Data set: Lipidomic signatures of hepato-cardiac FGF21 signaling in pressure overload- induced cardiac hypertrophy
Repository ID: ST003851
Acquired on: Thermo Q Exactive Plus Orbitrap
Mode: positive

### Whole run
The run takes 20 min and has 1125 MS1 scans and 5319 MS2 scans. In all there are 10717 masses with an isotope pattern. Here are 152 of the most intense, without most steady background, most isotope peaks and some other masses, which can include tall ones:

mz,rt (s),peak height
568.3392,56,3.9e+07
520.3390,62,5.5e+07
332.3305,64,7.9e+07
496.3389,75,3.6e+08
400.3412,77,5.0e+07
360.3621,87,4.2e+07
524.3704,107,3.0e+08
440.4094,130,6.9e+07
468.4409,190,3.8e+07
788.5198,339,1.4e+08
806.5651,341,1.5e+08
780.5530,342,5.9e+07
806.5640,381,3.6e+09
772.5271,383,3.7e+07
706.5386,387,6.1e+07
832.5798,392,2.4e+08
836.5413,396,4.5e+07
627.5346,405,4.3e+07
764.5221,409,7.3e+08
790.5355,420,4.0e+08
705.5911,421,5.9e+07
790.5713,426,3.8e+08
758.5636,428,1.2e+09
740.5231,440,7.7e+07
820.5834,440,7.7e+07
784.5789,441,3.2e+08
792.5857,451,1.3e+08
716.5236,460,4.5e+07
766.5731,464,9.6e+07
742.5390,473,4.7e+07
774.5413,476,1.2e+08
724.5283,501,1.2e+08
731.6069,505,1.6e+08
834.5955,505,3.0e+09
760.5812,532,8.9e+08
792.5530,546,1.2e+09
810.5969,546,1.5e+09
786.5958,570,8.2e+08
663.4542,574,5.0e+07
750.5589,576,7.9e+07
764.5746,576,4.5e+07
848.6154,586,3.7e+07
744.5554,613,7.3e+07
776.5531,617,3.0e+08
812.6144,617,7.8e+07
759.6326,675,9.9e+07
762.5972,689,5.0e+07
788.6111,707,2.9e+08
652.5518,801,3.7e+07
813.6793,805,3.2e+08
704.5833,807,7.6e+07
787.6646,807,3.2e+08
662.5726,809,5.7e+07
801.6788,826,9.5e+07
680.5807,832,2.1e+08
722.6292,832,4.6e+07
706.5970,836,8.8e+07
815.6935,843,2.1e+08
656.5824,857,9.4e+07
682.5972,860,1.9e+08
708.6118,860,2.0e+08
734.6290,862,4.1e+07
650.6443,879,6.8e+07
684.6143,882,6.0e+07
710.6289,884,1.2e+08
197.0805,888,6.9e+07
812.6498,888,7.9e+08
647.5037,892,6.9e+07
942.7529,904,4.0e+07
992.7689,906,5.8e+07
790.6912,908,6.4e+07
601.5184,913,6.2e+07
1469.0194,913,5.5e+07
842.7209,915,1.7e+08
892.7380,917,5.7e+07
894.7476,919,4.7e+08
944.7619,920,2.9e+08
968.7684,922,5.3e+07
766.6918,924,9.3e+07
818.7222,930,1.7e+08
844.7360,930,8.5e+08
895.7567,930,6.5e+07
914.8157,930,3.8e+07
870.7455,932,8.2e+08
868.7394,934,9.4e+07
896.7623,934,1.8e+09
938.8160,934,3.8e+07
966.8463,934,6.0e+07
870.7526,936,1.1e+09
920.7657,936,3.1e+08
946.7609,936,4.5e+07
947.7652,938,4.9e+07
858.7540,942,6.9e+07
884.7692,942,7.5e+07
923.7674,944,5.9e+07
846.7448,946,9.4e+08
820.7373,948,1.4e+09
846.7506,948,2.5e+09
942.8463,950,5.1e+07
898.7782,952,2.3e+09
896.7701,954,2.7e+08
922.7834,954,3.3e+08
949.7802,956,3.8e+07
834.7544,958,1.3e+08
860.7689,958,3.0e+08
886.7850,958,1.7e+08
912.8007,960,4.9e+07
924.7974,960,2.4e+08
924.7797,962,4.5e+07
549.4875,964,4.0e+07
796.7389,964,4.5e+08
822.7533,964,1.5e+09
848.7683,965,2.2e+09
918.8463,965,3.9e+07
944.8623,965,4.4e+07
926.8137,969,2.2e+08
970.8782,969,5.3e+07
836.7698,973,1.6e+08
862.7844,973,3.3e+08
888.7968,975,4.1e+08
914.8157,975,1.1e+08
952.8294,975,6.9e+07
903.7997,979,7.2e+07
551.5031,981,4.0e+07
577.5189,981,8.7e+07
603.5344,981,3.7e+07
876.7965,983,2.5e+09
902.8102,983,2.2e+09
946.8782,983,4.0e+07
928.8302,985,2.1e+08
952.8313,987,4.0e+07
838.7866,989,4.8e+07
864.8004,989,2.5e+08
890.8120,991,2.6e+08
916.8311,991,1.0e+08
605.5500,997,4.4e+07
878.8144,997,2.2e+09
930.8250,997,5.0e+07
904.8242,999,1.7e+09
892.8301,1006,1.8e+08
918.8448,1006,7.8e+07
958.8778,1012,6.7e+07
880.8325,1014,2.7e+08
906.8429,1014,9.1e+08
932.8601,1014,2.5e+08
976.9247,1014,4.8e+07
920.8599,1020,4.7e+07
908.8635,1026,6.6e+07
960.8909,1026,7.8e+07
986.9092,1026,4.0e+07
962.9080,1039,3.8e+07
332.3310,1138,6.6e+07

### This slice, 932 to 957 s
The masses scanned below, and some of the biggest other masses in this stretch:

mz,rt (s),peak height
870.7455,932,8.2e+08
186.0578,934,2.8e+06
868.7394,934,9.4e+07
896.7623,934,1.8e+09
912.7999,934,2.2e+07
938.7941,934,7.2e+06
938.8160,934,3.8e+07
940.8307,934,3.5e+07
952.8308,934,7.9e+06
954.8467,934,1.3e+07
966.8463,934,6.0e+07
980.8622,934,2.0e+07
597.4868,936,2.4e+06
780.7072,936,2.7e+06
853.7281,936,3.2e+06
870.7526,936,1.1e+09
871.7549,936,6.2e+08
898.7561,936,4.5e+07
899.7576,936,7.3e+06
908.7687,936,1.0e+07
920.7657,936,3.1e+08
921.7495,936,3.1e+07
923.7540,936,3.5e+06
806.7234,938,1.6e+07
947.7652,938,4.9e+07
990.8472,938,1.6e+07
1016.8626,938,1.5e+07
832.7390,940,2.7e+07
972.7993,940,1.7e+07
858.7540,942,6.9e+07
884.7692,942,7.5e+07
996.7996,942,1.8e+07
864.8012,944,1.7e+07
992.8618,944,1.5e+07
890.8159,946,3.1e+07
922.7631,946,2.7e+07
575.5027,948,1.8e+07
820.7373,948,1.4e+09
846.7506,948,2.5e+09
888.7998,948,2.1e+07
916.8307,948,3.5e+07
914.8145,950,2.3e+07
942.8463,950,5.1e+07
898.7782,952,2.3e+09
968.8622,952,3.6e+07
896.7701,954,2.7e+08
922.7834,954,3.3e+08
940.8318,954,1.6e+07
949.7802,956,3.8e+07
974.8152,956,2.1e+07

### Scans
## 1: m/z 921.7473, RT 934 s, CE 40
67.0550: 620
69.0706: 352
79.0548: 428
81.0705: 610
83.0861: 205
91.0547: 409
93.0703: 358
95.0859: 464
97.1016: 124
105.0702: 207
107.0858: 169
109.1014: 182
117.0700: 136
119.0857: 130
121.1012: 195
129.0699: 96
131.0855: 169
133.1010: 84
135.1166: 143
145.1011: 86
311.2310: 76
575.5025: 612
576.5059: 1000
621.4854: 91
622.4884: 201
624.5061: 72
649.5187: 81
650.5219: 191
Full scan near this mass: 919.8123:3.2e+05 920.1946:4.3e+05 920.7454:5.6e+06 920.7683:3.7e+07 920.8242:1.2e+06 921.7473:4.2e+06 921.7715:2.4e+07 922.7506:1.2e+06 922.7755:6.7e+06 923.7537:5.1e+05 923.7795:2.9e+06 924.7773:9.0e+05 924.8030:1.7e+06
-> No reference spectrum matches. Formula: undetermined. By mass alone: 145.1011 C11H13+, 135.1166 C10H15+, 133.1010 C10H13+, 131.0855 C10H11+, 129.0699 C10H9+, 121.1012 C9H13+, 119.0857 C9H11+, 117.0700 C9H9+, 109.1014 C8H13+, 107.0858 C8H11+, 105.0702 C8H9+, 97.1016 C7H13+, 95.0859 C7H11+, 93.0703 C7H9+, 91.0547 C7H7+, 83.0861 C6H11+, 81.0705 C6H9+, 79.0548 C6H7+, 69.0706 C5H9+, 67.0550 C5H7+. Often a marker: 91.0547 (benzyl or tropylium); isomers are possible. The spectrum may be mixed.

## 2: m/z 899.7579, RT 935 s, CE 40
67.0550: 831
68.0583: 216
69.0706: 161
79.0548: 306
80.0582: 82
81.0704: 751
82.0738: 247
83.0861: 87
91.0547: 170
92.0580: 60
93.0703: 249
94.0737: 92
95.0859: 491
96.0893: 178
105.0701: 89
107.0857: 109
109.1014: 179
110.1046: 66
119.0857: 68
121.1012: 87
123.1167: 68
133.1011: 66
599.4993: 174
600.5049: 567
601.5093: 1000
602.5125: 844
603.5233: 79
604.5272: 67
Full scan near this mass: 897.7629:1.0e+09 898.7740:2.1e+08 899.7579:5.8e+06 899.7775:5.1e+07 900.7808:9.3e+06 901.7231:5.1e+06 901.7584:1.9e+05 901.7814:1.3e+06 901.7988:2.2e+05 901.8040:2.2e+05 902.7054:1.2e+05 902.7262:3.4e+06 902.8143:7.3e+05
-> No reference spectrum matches. Formula: undetermined. By mass alone: 133.1011 C10H13+, 123.1167 C9H15+, 121.1012 C9H13+, 119.0857 C9H11+, 109.1014 C8H13+, 107.0857 C8H11+, 105.0701 C8H9+, 95.0859 C7H11+, 93.0703 C7H9+, 91.0547 C7H7+, 83.0861 C6H11+, 81.0704 C6H9+, 79.0548 C6H7+, 69.0706 C5H9+, 67.0550 C5H7+. Often a marker: 91.0547 (benzyl or tropylium); isomers are possible. The spectrum may be mixed.

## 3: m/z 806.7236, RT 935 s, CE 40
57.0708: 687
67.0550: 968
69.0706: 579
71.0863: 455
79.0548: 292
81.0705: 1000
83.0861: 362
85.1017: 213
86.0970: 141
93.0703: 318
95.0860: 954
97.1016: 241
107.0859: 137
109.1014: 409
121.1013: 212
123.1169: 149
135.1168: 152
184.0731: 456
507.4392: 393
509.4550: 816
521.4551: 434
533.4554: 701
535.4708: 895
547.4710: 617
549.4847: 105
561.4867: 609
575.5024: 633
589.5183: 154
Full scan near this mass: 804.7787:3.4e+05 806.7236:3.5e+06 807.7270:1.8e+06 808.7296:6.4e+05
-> The ion is best explained as C50H96NO6+.
Peak assignments:
- 57.0708 C4H9+
- 67.0550 C5H7+
- 69.0706 C5H9+
- 71.0863 C5H11+
- 79.0548 C6H7+
- 81.0705 C6H9+
- 83.0861 C6H11+
- 85.1017 C6H13+
- 86.0970 C5H12N+
- 93.0703 C7H9+
- 95.0860 C7H11+
- 97.1016 C7H13+
- 107.0859 C8H11+
- 109.1014 C8H13+
- 121.1013 C9H13+
- 123.1169 C9H15+
- 135.1168 C10H15+
- 507.4392 C32H59O4+
- 509.4550 C32H61O4+
- 521.4551 C33H61O4+
- 533.4554 C34H61O4+
- 535.4708 C34H63O4+
- 547.4710 C35H63O4+
- 561.4867 C36H65O4+
- 575.5024 C37H67O4+
- 589.5183 C38H69O4+

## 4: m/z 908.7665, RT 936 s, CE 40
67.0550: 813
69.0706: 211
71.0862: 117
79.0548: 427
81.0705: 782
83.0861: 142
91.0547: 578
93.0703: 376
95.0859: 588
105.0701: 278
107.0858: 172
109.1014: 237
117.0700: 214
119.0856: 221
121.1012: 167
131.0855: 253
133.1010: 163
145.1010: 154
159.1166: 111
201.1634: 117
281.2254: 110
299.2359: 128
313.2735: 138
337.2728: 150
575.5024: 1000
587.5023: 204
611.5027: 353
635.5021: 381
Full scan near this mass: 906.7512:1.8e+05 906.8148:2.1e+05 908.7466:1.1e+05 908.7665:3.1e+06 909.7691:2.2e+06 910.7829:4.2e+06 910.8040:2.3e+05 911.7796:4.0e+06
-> Best ion formula, uncertain: C56H103NNaO6+. This ion alone may not settle the call. Estimated probability 0.88.
Peak assignments:
- 67.0550 C5H7+
- 69.0706 C5H9+
- 71.0862 C5H11+
- 79.0548 C6H7+
- 81.0705 C6H9+
- 83.0861 C6H11+
- 91.0547 C7H7+
- 93.0703 C7H9+
- 95.0859 C7H11+
- 105.0701 C8H9+
- 107.0858 C8H11+
- 109.1014 C8H13+
- 117.0700 C9H9+
- 119.0856 C9H11+
- 121.1012 C9H13+
- 131.0855 C10H11+
- 133.1010 C10H13+
- 145.1010 C11H13+
- 159.1166 C12H15+
- 201.1634 C15H21+
- 299.2359 C19H32NaO+
- 313.2735 C19H37O3+
- 635.5021 C40H68NaO4+

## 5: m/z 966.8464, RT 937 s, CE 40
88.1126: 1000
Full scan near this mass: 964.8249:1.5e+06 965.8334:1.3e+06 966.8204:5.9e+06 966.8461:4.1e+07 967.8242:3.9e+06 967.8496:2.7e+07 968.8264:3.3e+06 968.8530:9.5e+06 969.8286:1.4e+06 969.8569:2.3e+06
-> Best ion formula, uncertain: C62H112NO6+. This scan alone may not settle the call. Estimated probability 0.81.

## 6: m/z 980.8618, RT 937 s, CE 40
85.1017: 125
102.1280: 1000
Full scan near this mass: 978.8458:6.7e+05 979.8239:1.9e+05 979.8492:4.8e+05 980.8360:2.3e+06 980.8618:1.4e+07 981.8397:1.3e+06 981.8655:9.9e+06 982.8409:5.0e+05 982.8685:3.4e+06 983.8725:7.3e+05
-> Best ion formula, uncertain: C63H114NO6+. Estimated probability 0.81.
Peak assignments:
- 85.1017 C6H13+

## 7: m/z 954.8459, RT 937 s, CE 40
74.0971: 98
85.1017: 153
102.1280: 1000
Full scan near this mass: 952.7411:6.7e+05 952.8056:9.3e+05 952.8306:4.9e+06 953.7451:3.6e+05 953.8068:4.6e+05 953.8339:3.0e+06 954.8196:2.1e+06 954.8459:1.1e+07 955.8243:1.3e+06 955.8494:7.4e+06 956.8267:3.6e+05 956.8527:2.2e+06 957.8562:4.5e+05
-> Best ion formula, uncertain: C61H112NO6+. Estimated probability 0.77.
Peak assignments:
- 85.1017 C6H13+

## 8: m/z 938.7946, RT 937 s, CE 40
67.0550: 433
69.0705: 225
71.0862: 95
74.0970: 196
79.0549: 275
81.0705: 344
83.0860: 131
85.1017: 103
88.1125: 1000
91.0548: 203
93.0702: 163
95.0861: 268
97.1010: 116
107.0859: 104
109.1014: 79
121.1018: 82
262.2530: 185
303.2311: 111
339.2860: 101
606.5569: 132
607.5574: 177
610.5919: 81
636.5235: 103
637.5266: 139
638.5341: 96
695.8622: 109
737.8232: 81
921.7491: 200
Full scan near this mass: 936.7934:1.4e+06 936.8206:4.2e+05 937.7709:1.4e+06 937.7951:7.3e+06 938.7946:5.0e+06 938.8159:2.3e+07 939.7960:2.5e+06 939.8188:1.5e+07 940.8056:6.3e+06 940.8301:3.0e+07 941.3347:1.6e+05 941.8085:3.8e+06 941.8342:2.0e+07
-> Best ion formula, uncertain: C60H106NO6+. The selected precursor is its M+2 isotope peak. Estimated probability 0.72. The spectrum may be mixed.

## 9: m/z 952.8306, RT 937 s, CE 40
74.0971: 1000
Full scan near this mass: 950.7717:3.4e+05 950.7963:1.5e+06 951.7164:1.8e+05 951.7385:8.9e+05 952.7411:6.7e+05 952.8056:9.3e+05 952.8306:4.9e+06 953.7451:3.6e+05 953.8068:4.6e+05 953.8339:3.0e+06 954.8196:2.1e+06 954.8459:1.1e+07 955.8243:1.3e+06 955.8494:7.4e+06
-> Best ion formula, uncertain: C61H110NO6+. Estimated probability 0.72.

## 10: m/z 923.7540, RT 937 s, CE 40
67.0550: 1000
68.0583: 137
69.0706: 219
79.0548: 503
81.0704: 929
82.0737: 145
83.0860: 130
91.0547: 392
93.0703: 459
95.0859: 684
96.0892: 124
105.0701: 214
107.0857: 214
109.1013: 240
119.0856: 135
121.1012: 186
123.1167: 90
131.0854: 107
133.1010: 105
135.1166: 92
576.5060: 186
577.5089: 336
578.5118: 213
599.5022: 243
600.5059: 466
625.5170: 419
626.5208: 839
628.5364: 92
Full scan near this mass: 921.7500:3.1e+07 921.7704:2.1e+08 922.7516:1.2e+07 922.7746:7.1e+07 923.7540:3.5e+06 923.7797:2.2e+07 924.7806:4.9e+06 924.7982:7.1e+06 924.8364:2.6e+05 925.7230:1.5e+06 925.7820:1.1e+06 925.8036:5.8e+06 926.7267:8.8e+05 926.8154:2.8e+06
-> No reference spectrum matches. Formula: undetermined. By mass alone: 135.1166 C10H15+, 133.1010 C10H13+, 131.0854 C10H11+, 123.1167 C9H15+, 121.1012 C9H13+, 119.0856 C9H11+, 109.1013 C8H13+, 107.0857 C8H11+, 105.0701 C8H9+, 95.0859 C7H11+, 93.0703 C7H9+, 91.0547 C7H7+, 83.0860 C6H11+, 81.0704 C6H9+, 79.0548 C6H7+, 69.0706 C5H9+, 67.0550 C5H7+. Often a marker: 91.0547 (benzyl or tropylium); isomers are possible. The spectrum may be mixed.

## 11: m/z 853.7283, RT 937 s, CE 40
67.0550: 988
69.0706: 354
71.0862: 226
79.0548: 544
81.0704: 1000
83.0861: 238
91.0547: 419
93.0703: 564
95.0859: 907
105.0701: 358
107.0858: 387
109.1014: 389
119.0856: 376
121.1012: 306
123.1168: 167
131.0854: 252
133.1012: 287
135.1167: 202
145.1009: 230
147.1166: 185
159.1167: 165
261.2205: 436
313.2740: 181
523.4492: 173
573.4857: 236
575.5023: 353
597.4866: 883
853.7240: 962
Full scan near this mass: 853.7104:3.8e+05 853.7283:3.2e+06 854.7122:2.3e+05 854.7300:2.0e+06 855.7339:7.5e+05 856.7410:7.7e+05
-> Likely formula C53H98O6 ([M+Na]+, ion C53H98NaO6+). Estimated probability 0.72. Class: Glycerolipids.
Peak assignments:
- 67.0550 C5H7+
- 69.0706 C5H9+
- 71.0862 C5H11+
- 79.0548 C6H7+
- 81.0704 C6H9+
- 83.0861 C6H11+
- 91.0547 C7H7+
- 93.0703 C7H9+
- 95.0859 C7H11+
- 105.0701 C8H9+
- 107.0858 C8H11+
- 109.1014 C8H13+
- 119.0856 C9H11+
- 121.1012 C9H13+
- 123.1168 C9H15+
- 131.0854 C10H11+
- 133.1012 C10H13+
- 135.1167 C10H15+
- 145.1009 C11H13+
- 147.1166 C11H15+
- 159.1167 C12H15+
- 261.2205 C16H30NaO+
- 313.2740 C19H37O3+
- 523.4492 C34H60NaO2+
- 573.4857 C35H66NaO4+
- 597.4866 C37H66NaO4+
- 853.7240 precursor

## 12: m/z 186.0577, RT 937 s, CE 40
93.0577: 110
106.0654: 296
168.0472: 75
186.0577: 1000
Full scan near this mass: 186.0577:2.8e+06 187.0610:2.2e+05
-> Best ion formula, uncertain: C8H12NO2S+. Estimated probability 0.62.
Peak assignments:
- 93.0577 C6H7N+•
- 106.0654 C7H8N+ (CH4O2S lost)
- 186.0577 precursor

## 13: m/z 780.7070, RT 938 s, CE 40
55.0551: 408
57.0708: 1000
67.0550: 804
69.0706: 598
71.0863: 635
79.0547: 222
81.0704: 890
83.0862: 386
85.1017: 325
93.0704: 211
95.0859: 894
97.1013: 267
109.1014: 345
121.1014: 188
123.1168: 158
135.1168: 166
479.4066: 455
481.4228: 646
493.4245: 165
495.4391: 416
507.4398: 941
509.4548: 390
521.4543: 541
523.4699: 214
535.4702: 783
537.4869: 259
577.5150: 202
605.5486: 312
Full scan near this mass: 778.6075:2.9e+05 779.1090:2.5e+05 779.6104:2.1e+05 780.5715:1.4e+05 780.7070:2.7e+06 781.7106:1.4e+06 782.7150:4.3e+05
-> Level 3: TG 45:1 | C48H90O6 | [M+NH4]+.
Peak assignments:
- 55.0551 C4H7+
- 57.0708 C4H9+
- 67.0550 C5H7+
- 69.0706 C5H9+
- 71.0863 C5H11+
- 79.0547 C6H7+
- 81.0704 C6H9+
- 83.0862 C6H11+
- 85.1017 C6H13+
- 93.0704 C7H9+
- 95.0859 C7H11+
- 97.1013 C7H13+
- 109.1014 C8H13+
- 121.1014 C9H13+
- 123.1168 C9H15+
- 135.1168 C10H15+
- 493.4245 C31H57O4+
- 507.4398 C32H59O4+
- 537.4869 C34H65O4+
- 605.5486 C39H73O4+

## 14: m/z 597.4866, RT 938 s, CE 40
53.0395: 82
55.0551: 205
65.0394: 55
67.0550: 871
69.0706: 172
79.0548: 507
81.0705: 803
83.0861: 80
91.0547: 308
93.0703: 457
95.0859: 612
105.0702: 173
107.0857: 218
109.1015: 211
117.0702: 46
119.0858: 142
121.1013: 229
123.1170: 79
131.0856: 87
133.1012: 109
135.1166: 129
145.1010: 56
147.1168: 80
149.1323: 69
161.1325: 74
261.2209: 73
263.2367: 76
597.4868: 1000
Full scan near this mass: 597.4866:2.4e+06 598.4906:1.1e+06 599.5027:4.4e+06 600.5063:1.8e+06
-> Comes out with scan 11, which has this ion among its fragments, so it may be a piece broken off in the ion source. Without that clue: Best ion formula, uncertain: C39H65O4+.
Peak assignments:
- 53.0395 C4H5+
- 55.0551 C4H7+
- 65.0394 C5H5+
- 67.0550 C5H7+
- 69.0706 C5H9+
- 79.0548 C6H7+
- 81.0705 C6H9+
- 83.0861 C6H11+
- 91.0547 C7H7+
- 93.0703 C7H9+
- 95.0859 C7H11+
- 105.0702 C8H9+
- 107.0857 C8H11+
- 109.1015 C8H13+
- 117.0702 C9H9+
- 119.0858 C9H11+
- 121.1013 C9H13+
- 123.1170 C9H15+
- 131.0856 C10H11+
- 133.1012 C10H13+
- 135.1166 C10H15+
- 145.1010 C11H13+
- 147.1168 C11H15+
- 149.1323 C11H17+
- 161.1325 C12H17+
- 261.2209 C18H29O+
- 263.2367 C18H31O+
- 597.4868 precursor

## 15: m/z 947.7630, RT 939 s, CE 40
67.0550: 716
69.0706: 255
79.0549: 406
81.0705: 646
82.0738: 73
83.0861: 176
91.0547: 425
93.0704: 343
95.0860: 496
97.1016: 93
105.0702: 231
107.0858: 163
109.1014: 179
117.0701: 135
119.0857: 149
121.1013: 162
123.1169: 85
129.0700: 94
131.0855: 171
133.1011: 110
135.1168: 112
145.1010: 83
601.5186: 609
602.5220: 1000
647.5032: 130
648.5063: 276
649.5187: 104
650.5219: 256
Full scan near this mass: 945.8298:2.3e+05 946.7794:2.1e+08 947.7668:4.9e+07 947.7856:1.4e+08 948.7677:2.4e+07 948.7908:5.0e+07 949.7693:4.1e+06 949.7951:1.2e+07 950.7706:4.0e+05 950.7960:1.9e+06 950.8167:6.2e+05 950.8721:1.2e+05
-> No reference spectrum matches. Formula: undetermined. By mass alone: 145.1010 C11H13+, 135.1168 C10H15+, 133.1011 C10H13+, 131.0855 C10H11+, 129.0700 C10H9+, 123.1169 C9H15+, 121.1013 C9H13+, 119.0857 C9H11+, 117.0701 C9H9+, 109.1014 C8H13+, 107.0858 C8H11+, 105.0702 C8H9+, 97.1016 C7H13+, 95.0860 C7H11+, 93.0704 C7H9+, 91.0547 C7H7+, 83.0861 C6H11+, 81.0705 C6H9+, 79.0549 C6H7+, 69.0706 C5H9+, 67.0550 C5H7+. Often a marker: 91.0547 (benzyl or tropylium); isomers are possible. The spectrum may be mixed.

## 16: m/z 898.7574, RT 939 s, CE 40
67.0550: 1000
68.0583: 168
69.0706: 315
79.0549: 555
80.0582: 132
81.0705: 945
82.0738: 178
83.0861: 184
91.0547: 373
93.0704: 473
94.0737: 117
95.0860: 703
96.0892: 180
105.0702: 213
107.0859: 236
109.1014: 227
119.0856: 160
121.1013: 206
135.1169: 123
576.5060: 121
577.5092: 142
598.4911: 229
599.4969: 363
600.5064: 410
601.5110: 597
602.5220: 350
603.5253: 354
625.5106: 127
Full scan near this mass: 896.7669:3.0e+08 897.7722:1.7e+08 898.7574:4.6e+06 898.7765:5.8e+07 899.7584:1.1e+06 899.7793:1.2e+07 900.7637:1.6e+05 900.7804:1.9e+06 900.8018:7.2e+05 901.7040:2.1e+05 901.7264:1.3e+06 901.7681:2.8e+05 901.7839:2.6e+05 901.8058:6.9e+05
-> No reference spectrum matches. Formula: undetermined. By mass alone: 135.1169 C10H15+, 121.1013 C9H13+, 119.0856 C9H11+, 109.1014 C8H13+, 107.0859 C8H11+, 105.0702 C8H9+, 95.0860 C7H11+, 93.0704 C7H9+, 91.0547 C7H7+, 83.0861 C6H11+, 81.0705 C6H9+, 79.0549 C6H7+, 69.0706 C5H9+, 67.0550 C5H7+. Often a marker: 91.0547 (benzyl or tropylium); isomers are possible. The spectrum may be mixed.

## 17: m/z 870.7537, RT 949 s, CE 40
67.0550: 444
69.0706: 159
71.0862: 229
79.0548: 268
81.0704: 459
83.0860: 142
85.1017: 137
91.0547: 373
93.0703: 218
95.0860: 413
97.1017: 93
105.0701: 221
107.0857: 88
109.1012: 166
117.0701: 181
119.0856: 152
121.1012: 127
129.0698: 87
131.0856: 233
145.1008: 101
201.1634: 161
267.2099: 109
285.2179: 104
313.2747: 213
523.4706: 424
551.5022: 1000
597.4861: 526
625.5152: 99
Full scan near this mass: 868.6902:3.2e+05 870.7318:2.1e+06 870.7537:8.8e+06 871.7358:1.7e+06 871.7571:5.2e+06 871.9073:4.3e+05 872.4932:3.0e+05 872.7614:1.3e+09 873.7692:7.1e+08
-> triacylglycerol; TG 52:5; C55H96O6; [M+NH4]+. Sum composition; the individual chains are not resolved.
Peak assignments:
- 67.0550 C5H7+
- 69.0706 C5H9+
- 71.0862 C5H11+
- 79.0548 C6H7+
- 81.0704 C6H9+
- 83.0860 C6H11+
- 85.1017 C6H13+
- 91.0547 C7H7+
- 93.0703 C7H9+
- 95.0860 C7H11+
- 97.1017 C7H13+
- 105.0701 C8H9+
- 107.0857 C8H11+
- 109.1012 C8H13+
- 117.0701 C9H9+
- 119.0856 C9H11+
- 121.1012 C9H13+
- 129.0698 C10H9+
- 131.0856 C10H11+
- 145.1008 C11H13+
- 201.1634 C15H21+
- 267.2099 C20H27+
- 313.2747 C19H37O3+
- 523.4706 C33H63O4+
- 551.5022 C35H67O4+
- 597.4861 C39H65O4+

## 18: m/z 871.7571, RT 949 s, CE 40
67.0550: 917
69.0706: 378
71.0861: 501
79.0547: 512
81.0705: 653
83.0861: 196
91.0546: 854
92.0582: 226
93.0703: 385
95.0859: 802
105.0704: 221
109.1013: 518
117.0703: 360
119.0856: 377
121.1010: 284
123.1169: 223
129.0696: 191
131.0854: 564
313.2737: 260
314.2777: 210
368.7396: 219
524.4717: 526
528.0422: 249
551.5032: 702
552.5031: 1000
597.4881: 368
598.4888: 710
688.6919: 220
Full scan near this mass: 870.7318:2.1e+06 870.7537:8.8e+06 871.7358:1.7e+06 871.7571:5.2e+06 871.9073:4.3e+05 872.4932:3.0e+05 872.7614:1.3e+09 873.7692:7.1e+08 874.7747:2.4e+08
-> Composition C55H100NO6+; not identified further. Estimated probability 0.98. Class: Glycerolipids. The selected precursor is its M+1 isotope peak.

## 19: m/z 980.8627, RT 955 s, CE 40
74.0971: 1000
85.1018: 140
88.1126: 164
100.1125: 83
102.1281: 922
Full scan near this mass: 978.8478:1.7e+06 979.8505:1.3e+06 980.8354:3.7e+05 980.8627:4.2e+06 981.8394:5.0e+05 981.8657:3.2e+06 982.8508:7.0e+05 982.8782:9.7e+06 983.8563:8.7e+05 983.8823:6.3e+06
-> Composition C63H114NO6+; not identified further. Estimated probability 0.94. Class: Glycerolipids.
Peak assignments:
- 85.1018 C6H13+

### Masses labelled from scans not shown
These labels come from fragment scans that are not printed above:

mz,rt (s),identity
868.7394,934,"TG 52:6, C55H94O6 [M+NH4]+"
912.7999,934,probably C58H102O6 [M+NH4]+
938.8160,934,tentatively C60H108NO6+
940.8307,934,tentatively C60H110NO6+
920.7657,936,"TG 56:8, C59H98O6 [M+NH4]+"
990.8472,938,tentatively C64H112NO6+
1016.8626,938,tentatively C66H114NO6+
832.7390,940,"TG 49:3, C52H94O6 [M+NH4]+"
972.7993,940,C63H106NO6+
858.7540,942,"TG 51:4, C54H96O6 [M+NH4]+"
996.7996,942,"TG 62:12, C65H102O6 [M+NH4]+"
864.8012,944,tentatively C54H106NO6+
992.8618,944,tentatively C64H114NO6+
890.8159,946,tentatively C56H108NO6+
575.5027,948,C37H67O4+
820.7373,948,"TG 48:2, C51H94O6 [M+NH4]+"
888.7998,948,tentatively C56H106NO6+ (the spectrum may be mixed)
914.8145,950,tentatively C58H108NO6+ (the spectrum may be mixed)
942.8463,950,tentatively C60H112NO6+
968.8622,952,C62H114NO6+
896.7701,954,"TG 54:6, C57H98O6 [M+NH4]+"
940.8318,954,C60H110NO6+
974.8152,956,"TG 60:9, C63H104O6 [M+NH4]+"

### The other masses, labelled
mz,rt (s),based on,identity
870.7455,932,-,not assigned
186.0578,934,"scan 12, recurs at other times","tentatively C8H12NO2S+ (perhaps background, or a peak's tail)"
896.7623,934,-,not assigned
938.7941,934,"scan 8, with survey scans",probably an isotope peak of 937.7962
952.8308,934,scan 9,tentatively C61H110NO6+
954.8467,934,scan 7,tentatively C61H112NO6+
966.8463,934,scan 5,tentatively C62H112NO6+
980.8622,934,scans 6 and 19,tentatively C63H114NO6+
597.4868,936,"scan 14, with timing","C39H65O4+, probably an in-source fragment of the molecule that gives 870.7526 (TG 52:5)"
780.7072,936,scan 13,"TG 45:1, C48H90O6 [M+NH4]+"
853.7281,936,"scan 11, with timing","probably C53H98O6 [M+Na]+, though it may just be [M+H]+ of the molecule that gives 870.7526 (TG 52:5)"
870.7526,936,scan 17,"TG 52:5, C55H96O6 [M+NH4]+"
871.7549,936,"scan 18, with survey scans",probably an isotope peak of 870.7526
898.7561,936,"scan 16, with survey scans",probably an isotope peak of 896.7623
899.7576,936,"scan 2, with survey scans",probably an isotope peak of 896.7623
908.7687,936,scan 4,tentatively C56H103NNaO6+
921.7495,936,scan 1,not assigned
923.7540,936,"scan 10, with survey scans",probably an isotope peak of 921.7495
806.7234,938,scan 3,C50H96NO6+
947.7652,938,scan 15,not assigned
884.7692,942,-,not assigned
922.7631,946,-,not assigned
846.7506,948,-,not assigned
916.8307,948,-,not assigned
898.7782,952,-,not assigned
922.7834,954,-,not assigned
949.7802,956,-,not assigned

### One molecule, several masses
- At 936 s, 2 masses probably come from one molecule, TG 52:5 (C55H96O6): 870.7526 [M+NH4]+ and 597.4868 fragment.